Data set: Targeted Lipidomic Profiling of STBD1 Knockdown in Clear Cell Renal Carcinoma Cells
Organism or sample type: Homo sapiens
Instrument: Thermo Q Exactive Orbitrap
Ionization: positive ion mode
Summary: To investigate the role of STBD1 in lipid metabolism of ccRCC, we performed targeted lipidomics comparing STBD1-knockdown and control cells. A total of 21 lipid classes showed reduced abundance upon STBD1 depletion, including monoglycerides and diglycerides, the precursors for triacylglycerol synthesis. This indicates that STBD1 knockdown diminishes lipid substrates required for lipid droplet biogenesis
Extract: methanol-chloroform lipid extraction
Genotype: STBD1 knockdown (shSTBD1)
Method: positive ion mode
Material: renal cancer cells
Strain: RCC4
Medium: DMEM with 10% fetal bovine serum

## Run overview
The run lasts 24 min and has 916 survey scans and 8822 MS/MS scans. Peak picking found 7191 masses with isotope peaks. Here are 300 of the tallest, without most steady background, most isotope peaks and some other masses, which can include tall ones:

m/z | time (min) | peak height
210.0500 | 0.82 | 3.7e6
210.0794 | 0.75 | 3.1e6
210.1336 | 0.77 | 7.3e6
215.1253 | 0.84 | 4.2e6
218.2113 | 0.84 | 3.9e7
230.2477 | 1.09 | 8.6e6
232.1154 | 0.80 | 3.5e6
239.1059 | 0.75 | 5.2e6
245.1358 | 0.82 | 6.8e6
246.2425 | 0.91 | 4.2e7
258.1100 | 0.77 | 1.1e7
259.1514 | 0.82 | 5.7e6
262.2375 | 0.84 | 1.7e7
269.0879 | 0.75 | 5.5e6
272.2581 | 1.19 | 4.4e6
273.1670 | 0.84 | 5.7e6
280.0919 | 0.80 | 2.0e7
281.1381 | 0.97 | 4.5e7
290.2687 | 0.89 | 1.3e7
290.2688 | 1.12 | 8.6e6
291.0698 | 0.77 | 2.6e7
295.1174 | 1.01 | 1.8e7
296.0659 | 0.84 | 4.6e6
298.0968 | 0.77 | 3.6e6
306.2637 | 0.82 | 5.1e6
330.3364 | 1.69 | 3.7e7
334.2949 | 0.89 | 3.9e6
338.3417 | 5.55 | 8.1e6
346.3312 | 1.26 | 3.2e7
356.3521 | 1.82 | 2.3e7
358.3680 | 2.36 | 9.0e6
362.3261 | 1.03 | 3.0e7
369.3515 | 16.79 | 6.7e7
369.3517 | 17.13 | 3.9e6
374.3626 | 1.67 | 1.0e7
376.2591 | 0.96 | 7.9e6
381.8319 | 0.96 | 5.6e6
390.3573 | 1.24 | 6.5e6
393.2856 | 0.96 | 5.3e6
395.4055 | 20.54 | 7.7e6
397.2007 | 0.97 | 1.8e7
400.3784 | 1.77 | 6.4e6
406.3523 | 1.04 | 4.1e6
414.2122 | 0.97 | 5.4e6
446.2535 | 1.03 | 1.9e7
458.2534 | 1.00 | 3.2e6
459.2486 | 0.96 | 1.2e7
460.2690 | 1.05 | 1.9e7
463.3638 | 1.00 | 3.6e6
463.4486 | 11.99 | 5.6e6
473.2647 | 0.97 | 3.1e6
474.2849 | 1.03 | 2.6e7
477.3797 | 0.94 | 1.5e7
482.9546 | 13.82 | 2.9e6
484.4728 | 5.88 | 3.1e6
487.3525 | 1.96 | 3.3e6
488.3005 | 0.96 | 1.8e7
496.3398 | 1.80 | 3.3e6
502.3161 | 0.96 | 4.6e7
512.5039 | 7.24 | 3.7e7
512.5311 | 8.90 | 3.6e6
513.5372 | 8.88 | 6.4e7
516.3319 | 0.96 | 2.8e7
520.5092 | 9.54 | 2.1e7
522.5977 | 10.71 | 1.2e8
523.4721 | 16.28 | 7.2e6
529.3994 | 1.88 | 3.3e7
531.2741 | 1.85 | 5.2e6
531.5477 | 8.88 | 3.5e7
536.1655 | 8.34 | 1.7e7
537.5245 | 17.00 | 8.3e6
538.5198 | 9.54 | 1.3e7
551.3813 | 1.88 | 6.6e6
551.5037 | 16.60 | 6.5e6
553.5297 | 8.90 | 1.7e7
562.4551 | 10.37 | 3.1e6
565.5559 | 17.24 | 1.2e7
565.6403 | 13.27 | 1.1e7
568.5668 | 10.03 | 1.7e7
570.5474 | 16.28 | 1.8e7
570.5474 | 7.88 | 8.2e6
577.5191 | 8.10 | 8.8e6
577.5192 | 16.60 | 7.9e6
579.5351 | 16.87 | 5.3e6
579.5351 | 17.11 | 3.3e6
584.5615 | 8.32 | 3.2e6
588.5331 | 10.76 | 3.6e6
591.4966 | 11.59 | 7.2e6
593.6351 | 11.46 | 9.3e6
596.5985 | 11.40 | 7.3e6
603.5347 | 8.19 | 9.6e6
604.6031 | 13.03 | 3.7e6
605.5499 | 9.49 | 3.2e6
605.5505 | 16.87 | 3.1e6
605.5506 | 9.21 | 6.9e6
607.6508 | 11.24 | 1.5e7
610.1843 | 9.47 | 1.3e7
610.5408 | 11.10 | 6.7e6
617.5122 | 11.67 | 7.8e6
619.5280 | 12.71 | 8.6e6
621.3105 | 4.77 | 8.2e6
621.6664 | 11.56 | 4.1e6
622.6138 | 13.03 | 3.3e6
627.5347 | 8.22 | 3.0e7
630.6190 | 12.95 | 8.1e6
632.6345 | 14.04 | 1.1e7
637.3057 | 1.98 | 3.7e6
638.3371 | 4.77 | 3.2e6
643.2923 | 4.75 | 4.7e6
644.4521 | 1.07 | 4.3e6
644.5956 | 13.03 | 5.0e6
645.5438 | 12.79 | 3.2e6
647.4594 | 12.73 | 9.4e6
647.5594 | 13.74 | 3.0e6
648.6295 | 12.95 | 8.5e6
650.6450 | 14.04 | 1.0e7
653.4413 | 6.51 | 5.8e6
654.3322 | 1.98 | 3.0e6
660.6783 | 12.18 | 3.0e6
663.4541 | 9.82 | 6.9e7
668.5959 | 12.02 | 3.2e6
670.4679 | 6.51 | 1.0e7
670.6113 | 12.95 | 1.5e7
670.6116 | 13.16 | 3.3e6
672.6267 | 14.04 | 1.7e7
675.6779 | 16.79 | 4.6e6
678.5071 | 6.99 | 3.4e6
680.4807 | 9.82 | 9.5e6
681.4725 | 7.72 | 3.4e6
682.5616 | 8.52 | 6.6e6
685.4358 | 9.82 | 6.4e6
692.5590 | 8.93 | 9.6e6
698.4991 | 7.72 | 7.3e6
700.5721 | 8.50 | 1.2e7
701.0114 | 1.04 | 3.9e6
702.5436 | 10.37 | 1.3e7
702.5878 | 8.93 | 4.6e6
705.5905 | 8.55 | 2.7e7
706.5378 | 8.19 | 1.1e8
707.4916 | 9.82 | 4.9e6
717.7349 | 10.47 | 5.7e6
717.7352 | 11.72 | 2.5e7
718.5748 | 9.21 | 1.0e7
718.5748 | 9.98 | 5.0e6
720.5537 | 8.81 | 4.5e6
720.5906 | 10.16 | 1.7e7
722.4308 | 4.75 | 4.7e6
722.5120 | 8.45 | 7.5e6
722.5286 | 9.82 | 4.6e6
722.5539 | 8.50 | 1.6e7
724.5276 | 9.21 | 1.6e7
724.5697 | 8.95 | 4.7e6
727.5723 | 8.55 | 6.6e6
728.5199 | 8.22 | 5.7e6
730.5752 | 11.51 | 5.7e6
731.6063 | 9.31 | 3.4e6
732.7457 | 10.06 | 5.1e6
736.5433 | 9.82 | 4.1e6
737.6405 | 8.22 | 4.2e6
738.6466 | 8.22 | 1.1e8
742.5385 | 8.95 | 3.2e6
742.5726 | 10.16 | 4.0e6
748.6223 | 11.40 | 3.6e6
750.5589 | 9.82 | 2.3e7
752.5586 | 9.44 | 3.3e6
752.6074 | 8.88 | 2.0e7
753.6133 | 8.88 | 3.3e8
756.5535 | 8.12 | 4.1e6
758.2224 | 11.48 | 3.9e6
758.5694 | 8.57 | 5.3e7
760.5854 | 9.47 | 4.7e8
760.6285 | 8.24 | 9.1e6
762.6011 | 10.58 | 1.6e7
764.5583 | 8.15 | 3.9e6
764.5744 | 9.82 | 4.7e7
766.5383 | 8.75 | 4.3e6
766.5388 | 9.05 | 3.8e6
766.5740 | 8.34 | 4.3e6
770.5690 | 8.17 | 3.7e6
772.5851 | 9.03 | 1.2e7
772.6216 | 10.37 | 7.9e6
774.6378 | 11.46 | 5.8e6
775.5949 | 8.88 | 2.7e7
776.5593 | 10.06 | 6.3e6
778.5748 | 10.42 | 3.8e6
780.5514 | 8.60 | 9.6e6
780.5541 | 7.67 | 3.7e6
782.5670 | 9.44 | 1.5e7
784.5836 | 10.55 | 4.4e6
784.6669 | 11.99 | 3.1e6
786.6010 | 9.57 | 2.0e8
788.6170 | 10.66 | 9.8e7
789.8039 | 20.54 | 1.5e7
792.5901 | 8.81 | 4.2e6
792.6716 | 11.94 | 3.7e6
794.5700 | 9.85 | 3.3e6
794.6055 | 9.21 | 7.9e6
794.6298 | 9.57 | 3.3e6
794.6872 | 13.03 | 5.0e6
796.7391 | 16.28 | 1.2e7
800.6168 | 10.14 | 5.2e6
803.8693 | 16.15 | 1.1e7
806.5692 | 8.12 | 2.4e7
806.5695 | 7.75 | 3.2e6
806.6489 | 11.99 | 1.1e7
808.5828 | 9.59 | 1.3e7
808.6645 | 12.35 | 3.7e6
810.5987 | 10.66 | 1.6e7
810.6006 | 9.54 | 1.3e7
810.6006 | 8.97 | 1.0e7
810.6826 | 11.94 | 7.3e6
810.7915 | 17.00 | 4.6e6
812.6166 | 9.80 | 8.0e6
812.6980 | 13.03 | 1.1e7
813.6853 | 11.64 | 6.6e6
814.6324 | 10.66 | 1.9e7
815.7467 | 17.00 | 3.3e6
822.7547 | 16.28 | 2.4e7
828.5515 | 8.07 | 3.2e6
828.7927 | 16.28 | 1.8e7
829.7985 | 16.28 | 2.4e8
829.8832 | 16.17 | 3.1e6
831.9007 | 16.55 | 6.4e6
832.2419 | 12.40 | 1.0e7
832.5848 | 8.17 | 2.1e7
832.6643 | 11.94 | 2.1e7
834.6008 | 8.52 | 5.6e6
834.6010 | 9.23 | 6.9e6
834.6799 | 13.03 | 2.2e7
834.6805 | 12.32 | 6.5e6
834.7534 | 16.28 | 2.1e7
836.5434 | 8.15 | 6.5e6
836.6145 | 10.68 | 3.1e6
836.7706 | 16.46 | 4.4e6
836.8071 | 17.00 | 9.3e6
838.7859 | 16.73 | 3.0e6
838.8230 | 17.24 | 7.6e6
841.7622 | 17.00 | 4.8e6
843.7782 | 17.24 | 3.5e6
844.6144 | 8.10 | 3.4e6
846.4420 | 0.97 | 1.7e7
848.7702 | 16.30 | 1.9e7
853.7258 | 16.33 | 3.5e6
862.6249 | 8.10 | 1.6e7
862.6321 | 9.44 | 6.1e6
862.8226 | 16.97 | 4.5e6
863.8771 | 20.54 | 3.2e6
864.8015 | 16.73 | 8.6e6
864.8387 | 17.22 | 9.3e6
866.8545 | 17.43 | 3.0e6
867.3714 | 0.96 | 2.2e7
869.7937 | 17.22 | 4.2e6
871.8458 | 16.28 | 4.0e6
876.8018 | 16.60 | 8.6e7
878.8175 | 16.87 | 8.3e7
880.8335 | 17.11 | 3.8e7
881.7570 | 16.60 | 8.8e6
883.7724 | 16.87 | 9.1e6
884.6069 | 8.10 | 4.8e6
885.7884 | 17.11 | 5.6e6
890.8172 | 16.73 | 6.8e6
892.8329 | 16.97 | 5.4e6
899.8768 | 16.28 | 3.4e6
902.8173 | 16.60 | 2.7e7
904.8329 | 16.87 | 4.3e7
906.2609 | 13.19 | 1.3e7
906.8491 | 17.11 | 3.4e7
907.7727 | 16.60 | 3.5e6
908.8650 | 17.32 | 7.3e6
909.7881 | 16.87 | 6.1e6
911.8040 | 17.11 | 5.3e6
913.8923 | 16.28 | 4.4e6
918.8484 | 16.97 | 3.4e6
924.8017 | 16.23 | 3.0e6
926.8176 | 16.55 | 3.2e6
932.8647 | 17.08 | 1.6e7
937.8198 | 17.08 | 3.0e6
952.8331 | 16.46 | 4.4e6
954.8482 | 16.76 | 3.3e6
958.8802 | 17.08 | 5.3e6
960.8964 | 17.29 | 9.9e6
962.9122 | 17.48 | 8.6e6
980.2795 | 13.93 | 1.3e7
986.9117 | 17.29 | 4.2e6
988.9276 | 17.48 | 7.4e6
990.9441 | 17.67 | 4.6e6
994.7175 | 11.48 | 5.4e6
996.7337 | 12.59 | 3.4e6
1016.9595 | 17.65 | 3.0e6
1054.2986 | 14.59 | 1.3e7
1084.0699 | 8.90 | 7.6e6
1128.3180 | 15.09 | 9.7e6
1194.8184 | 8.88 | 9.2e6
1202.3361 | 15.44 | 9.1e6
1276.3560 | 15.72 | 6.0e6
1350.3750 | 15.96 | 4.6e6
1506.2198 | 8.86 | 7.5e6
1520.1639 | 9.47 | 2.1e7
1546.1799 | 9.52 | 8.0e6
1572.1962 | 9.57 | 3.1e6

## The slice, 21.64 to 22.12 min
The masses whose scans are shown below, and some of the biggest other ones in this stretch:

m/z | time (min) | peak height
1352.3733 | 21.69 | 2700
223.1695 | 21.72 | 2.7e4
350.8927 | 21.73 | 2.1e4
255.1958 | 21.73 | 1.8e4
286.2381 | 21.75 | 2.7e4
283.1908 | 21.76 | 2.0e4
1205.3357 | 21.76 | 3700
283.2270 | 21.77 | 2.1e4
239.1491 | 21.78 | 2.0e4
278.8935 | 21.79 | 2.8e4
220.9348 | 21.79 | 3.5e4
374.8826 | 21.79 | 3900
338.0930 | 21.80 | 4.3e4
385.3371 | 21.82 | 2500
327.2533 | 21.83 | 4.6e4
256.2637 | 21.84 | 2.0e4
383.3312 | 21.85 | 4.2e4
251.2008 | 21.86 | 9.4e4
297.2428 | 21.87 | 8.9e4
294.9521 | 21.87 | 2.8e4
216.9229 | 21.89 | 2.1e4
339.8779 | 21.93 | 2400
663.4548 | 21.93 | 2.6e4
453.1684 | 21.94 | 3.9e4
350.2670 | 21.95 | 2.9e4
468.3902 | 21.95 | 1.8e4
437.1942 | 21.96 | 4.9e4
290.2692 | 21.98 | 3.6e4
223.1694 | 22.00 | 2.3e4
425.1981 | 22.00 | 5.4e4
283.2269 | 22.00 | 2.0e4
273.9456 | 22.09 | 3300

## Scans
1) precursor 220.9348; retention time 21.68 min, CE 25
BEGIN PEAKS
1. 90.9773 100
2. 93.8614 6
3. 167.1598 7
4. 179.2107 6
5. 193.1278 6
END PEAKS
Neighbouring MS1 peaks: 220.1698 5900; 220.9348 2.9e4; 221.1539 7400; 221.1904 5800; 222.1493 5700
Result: Reads as inorganic or metal-containing ion. (p = 0.65)

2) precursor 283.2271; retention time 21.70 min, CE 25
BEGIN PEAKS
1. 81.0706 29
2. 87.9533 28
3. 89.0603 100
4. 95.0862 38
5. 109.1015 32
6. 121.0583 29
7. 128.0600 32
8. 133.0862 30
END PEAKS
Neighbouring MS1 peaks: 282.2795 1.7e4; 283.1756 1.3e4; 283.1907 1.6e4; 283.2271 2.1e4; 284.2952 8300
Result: Ion C17H31O3+, likely [M+H]+ of C17H30O3; structure open. (p = 0.72) The spectrum may be mixed.
Peak formulas, by exact mass: 81.0706 C6H9+; 95.0862 C7H11+; 109.1015 C8H13+

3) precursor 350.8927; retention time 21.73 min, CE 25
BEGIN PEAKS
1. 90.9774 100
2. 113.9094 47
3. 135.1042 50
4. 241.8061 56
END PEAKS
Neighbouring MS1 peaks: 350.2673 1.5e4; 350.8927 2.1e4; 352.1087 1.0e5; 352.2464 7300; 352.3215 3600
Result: Reads as inorganic or metal-containing ion. (p = 0.65)

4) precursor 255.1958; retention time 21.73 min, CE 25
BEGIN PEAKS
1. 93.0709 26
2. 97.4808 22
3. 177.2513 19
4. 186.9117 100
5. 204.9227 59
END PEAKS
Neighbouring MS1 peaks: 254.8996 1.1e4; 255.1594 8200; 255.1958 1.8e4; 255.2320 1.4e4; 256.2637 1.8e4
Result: Best ion formula, uncertain: C15H27O3+. Much of the strong signal is not assigned to this ion. The spectrum may be mixed.

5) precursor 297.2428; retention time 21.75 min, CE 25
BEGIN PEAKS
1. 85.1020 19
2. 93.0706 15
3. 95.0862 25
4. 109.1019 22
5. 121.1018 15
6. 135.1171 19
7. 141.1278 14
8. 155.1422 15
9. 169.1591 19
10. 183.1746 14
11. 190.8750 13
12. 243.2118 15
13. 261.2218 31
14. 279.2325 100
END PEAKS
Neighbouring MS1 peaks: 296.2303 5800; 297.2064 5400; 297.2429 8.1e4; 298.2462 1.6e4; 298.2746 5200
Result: Composition C18H33O3+; not identified further. (p = 1.00).
Peak formulas, by exact mass: 85.1020 C6H13+; 93.0706 C7H9+; 95.0862 C7H11+; 109.1019 C8H13+; 121.1018 C9H13+; 135.1171 C10H15+; 141.1278 C9H17O+; 169.1591 C11H21O+; 183.1746 C12H23O+; 243.2118 C18H27+ (3 H2O lost); 261.2218 C18H29O+ (2 H2O lost); 279.2325 C18H31O2+ (H2O lost)

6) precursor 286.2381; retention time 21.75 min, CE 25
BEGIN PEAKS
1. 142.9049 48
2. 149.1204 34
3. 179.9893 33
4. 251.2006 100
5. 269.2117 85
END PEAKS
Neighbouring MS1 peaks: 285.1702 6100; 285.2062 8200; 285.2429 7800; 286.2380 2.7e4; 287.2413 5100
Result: Composition C16H32NO3+; not identified further.

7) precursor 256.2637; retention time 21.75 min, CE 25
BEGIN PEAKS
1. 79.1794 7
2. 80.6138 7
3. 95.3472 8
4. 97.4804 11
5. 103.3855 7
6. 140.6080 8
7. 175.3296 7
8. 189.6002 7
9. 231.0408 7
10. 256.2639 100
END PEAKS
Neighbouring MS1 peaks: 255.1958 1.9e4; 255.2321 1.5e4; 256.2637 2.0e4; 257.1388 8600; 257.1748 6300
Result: Best ion formula, uncertain: C16H34NO+. Another ion of the same compound would help confirm this.

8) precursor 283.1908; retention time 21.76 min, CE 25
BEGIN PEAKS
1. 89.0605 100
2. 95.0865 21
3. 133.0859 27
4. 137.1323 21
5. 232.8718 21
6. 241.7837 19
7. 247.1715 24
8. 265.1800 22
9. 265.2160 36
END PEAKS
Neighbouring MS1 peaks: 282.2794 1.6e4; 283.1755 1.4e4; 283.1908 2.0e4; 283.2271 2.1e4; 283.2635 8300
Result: Best ion formula, uncertain: C16H27O4+. (p = 0.65) The spectrum may be mixed.
Peak formulas, by exact mass: 95.0865 C7H11+; 137.1323 C10H17+; 247.1715 C16H23O2+ (2 H2O lost)

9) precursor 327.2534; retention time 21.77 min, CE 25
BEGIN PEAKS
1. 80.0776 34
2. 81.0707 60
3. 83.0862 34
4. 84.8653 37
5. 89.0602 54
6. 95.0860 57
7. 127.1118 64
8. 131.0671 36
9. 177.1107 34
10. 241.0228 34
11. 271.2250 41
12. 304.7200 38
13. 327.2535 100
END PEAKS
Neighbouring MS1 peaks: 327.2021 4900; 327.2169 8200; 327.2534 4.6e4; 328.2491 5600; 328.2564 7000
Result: Composition C19H35O4+; not identified further. (p = 0.91).
Peak formulas, by exact mass: 81.0707 C6H9+; 83.0862 C6H11+; 95.0860 C7H11+; 127.1118 C8H15O+; 327.2535 C19H35O4+ (precursor)
Chance of each structure: bempedoic acid, CC(C)(CCCCCC(O)CCCCCC(C)(C)C(=O)O)C(=O)O as [M+H-H2O]+ 0.13; 1,2-dihydroxyheptadec-16-yn-4-yl acetate, C#CCCCCCCCCCCCC(CC(O)CO)OC(C)=O as [M+H]+ 0.07; Avocadyne Acetate, C#CCCCCCCCCCCCC(O)CC(O)COC(C)=O as [M+H]+ 0.05; Avocadyne 2-acetate, C#CCCCCCCCCCCCC(O)CC(CO)OC(C)=O as [M+H]+ 0.04; not listed 0.71

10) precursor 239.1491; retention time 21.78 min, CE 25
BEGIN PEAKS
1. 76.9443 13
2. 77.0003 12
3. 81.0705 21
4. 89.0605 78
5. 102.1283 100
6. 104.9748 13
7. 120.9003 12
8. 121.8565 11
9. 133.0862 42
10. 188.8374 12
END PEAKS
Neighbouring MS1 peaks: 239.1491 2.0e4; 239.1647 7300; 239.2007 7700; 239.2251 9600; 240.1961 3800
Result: Best ion formula, uncertain: C10H23O6+. Much of the strong signal is not assigned to this ion. The spectrum may be mixed.

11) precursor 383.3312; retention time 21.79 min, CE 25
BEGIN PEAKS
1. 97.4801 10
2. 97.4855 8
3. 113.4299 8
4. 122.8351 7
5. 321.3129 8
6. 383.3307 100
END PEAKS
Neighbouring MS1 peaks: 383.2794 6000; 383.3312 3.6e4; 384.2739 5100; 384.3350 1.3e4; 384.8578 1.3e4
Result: Best ion formula, uncertain: C27H43O+. A better scan would help confirm this.

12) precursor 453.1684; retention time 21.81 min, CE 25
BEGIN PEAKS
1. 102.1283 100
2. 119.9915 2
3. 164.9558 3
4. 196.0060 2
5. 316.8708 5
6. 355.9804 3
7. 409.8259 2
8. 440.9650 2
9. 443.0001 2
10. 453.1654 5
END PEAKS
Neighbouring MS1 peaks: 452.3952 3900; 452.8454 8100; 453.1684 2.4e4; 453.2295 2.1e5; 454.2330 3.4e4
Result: Best ion formula, uncertain: C24H30KO6+. Another ion of the same compound would help confirm this. Much of the strong signal is not assigned to this ion. The spectrum may be mixed.

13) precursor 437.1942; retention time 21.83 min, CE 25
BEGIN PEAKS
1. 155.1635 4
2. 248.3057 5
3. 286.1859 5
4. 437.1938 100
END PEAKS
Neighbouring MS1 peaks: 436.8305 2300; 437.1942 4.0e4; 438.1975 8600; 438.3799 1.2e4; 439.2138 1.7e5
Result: Best ion formula, uncertain: C24H30NaO6+. Another ion of the same compound would help confirm this.

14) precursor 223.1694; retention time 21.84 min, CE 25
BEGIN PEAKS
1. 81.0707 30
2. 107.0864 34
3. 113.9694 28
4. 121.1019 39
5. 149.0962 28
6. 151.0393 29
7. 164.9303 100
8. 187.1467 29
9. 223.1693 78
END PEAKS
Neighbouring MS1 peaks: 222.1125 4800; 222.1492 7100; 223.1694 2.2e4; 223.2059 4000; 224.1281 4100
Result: Best ion formula, uncertain: C14H23O2+. The spectrum may be mixed.

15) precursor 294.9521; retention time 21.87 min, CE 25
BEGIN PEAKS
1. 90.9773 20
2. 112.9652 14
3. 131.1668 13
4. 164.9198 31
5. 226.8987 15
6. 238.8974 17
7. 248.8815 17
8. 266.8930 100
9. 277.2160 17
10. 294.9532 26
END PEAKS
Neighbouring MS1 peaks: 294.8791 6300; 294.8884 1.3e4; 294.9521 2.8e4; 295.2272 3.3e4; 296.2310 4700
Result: Reads as inorganic or metal-containing ion. (p = 0.80) The spectrum may be mixed.

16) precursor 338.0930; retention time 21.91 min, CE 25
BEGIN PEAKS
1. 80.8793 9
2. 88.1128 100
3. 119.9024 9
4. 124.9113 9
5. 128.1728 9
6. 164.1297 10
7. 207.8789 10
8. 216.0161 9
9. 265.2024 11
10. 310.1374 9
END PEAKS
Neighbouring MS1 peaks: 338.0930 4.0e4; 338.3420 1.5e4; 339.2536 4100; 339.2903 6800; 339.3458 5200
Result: By mass alone: 88.1128 C5H14N+. Formula candidates: C16H15F3N3S+ 0.57. The first would be C16H14F3N3S as [M+H]+.

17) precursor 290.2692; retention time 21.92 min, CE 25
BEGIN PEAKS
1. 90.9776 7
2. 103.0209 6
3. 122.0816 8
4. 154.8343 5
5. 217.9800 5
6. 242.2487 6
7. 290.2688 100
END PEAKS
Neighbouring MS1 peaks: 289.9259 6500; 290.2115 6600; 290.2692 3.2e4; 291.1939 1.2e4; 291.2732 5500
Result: Composition C16H36NO3+; not identified further.

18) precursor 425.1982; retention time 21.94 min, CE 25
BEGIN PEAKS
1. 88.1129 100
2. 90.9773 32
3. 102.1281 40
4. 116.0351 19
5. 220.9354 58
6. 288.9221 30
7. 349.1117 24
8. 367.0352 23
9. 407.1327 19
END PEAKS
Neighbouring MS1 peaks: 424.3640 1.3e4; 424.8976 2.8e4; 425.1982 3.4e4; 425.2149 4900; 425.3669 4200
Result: By mass alone: 116.0351 C4H6NO3+, 102.1281 C6H16N+, 88.1129 C5H14N+. The spectrum may be mixed.

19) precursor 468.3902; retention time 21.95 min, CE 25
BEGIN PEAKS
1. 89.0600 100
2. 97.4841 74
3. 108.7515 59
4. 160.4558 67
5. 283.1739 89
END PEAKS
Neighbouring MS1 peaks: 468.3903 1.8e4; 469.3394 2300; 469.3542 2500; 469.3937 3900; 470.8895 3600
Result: Best ion formula, uncertain: C24H54NO7+. A better scan would help confirm this. Much of the strong signal is not assigned to this ion.

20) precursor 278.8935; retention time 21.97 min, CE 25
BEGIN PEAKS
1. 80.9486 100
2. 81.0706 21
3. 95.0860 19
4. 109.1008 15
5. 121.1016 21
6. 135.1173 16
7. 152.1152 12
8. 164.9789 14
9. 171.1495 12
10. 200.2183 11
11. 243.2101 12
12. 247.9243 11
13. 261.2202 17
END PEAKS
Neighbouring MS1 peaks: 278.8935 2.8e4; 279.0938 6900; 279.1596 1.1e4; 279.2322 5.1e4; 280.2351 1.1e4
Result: Reads as inorganic or metal-containing ion. A better scan would help confirm this. (p = 0.78) The spectrum may be mixed.

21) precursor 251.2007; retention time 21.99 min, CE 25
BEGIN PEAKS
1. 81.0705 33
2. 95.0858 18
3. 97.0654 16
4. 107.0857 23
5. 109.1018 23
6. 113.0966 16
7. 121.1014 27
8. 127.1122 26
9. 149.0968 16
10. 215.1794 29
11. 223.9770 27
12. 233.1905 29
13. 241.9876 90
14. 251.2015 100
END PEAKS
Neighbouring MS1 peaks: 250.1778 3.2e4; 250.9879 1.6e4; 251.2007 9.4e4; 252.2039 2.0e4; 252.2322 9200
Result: Composition C16H27O2+; not identified further. (p = 0.91).
Peak formulas, by exact mass: 81.0705 C6H9+; 95.0858 C7H11+; 97.0654 C6H9O+; 107.0857 C8H11+; 109.1018 C8H13+; 113.0966 C7H13O+; 121.1014 C9H13+; 127.1122 C8H15O+; 149.0968 C10H13O+; 233.1905 C16H25O+ (H2O lost); 251.2015 C16H27O2+ (precursor)

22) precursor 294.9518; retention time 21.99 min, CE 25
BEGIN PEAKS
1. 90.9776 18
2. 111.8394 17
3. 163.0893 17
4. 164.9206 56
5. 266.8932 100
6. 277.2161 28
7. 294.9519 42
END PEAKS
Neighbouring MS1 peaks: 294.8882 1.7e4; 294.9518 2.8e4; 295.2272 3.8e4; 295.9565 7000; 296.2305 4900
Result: Reads as inorganic or metal-containing ion. A better scan would help confirm this. (p = 0.78) The spectrum may be mixed.

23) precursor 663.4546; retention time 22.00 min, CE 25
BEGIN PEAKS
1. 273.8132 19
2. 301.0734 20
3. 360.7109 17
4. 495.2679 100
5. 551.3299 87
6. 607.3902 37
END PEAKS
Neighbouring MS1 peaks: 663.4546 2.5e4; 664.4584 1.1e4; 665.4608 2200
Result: Likely Tris(2,4-di-tert-butylphenyl)phosphate, CC(C)(C)c1ccc(OP(=O)(Oc2ccc(C(C)(C)C)cc2C(C)(C)C)Oc2ccc(C(C)(C)C)cc2C(C)(C)C)c(C(C)(C)C)c1 (C42H63O4P, [M+H]+). (p = 0.78). Class: Organic phosphoric acids and derivatives.
Peak formulas, by exact mass: 495.2679 C30H40O4P+; 551.3299 C34H48O4P+
Chance of each structure for C42H63O4P [M+H]+: Tris(2,4-di-tert-butylphenyl)phosphate, CC(C)(C)c1ccc(OP(=O)(Oc2ccc(C(C)(C)C)cc2C(C)(C)C)Oc2ccc(C(C)(C)C)cc2C(C)(C)C)c(C(C)(C)C)c1 0.78; tris(3,5-ditert-butylphenyl) phosphate, CC(C)(C)c1cc(OP(=O)(Oc2cc(C(C)(C)C)cc(C(C)(C)C)c2)Oc2cc(C(C)(C)C)cc(C(C)(C)C)c2)cc(C(C)(C)C)c1 0.04; not listed 0.18

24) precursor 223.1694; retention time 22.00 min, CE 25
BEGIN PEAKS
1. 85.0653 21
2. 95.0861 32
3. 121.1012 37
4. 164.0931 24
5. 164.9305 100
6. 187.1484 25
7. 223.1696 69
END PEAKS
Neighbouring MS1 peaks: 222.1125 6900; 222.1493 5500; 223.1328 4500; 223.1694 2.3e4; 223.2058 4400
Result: Best ion formula, uncertain: C14H23O2+.

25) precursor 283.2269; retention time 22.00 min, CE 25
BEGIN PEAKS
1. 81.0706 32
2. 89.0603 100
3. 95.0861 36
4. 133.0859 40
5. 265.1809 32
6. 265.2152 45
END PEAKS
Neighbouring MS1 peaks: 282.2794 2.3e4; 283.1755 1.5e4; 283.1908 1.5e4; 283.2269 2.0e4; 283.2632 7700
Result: Ion C17H31O3+, likely [M+H]+ of C17H30O3; structure open. (p = 0.78) The spectrum may be mixed.
Peak formulas, by exact mass: 81.0706 C6H9+; 95.0861 C7H11+

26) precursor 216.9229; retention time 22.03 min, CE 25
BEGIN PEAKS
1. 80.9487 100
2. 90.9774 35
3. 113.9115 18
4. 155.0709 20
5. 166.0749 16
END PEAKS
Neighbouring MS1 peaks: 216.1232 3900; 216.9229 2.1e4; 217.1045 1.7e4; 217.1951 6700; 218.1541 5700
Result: Reads as inorganic or metal-containing ion. (p = 0.65) The spectrum may be mixed.

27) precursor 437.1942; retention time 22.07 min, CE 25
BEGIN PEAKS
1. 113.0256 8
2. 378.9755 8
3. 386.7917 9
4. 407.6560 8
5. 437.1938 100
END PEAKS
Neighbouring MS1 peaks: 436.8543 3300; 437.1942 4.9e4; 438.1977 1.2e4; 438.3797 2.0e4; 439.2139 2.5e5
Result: Best ion formula, uncertain: C24H30NaO6+. Another ion of the same compound would help confirm this.

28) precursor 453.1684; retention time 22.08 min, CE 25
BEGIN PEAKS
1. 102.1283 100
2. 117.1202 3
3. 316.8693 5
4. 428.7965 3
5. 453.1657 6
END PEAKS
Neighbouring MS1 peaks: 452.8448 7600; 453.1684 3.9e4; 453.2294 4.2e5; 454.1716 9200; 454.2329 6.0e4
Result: Best ion formula, uncertain: C24H30KO6+. Another ion of the same compound would help confirm this. Much of the strong signal is not assigned to this ion. The spectrum may be mixed.

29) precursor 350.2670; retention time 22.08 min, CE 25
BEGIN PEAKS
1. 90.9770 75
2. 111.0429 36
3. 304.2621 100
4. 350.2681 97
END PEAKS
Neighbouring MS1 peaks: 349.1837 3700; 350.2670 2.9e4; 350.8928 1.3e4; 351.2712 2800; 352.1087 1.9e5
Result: Best ion formula, uncertain: C19H37NNaO3+. (p = 0.88).
Peak formulas, by exact mass: 111.0429 C4H8NaO2+; 304.2621 C18H35NNaO+ (CH2O2 lost); 350.2681 C19H37NNaO3+ (precursor)

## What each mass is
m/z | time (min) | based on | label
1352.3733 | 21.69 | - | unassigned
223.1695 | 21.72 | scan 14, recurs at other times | tentatively C14H23O2+ (the spectrum may be mixed) (perhaps background, or a peak's tail)
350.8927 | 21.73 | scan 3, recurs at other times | probably an inorganic or metal-containing ion (perhaps background, or a peak's tail)
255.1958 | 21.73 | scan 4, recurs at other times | tentatively C15H27O3+ (the spectrum may be mixed) (perhaps background, or a peak's tail)
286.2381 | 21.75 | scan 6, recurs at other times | probably C16H32NO3+ (perhaps background, or a peak's tail)
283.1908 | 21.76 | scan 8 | tentatively C16H27O4+ (the spectrum may be mixed)
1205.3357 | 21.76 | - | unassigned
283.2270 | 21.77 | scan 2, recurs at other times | probably C17H30O3 [M+H]+ (the spectrum may be mixed) (perhaps background, or a peak's tail)
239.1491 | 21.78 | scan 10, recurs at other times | tentatively C10H23O6+ (the spectrum may be mixed) (perhaps background, or a peak's tail)
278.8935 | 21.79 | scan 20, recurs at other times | probably an inorganic or metal-containing ion (perhaps background, or a peak's tail)
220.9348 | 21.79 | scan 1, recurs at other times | probably an inorganic or metal-containing ion (perhaps background, or a peak's tail)
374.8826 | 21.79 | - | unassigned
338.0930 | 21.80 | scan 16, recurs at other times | unassigned (perhaps background, or a peak's tail)
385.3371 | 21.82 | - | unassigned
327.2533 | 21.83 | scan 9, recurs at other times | C19H35O4+ (perhaps background, or a peak's tail)
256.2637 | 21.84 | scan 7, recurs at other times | tentatively C16H34NO+ (perhaps background, or a peak's tail)
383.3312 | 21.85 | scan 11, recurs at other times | tentatively C27H43O+ (perhaps background, or a peak's tail)
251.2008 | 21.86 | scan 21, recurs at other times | C16H27O2+ (perhaps background, or a peak's tail)
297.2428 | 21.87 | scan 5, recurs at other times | C18H33O3+ (perhaps background, or a peak's tail)
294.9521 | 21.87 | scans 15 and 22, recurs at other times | probably an inorganic or metal-containing ion (perhaps background, or a peak's tail)
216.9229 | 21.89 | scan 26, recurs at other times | probably an inorganic or metal-containing ion (perhaps background, or a peak's tail)
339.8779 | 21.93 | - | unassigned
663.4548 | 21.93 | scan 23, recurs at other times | likely Tris(2,4-di-tert-butylphenyl)phosphate, C42H63O4P [M+H]+, usually a lab contaminant (perhaps background, or a peak's tail)
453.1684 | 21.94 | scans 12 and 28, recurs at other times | tentatively C24H30KO6+ (the spectrum may be mixed) (perhaps background, or a peak's tail)
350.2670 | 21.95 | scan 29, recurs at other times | tentatively C19H37NNaO3+ (perhaps background, or a peak's tail)
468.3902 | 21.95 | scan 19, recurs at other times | tentatively C24H54NO7+ (the spectrum may be mixed) (perhaps background, or a peak's tail)
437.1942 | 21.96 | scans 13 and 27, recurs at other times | tentatively C24H30NaO6+ (perhaps background, or a peak's tail)
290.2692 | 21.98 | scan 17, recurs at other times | probably C16H36NO3+ (perhaps background, or a peak's tail)
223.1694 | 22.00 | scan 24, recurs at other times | tentatively C14H23O2+ (perhaps background, or a peak's tail)
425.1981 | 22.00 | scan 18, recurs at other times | unassigned (perhaps background, or a peak's tail)
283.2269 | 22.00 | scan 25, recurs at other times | probably C17H30O3 [M+H]+ (the spectrum may be mixed) (perhaps background, or a peak's tail)
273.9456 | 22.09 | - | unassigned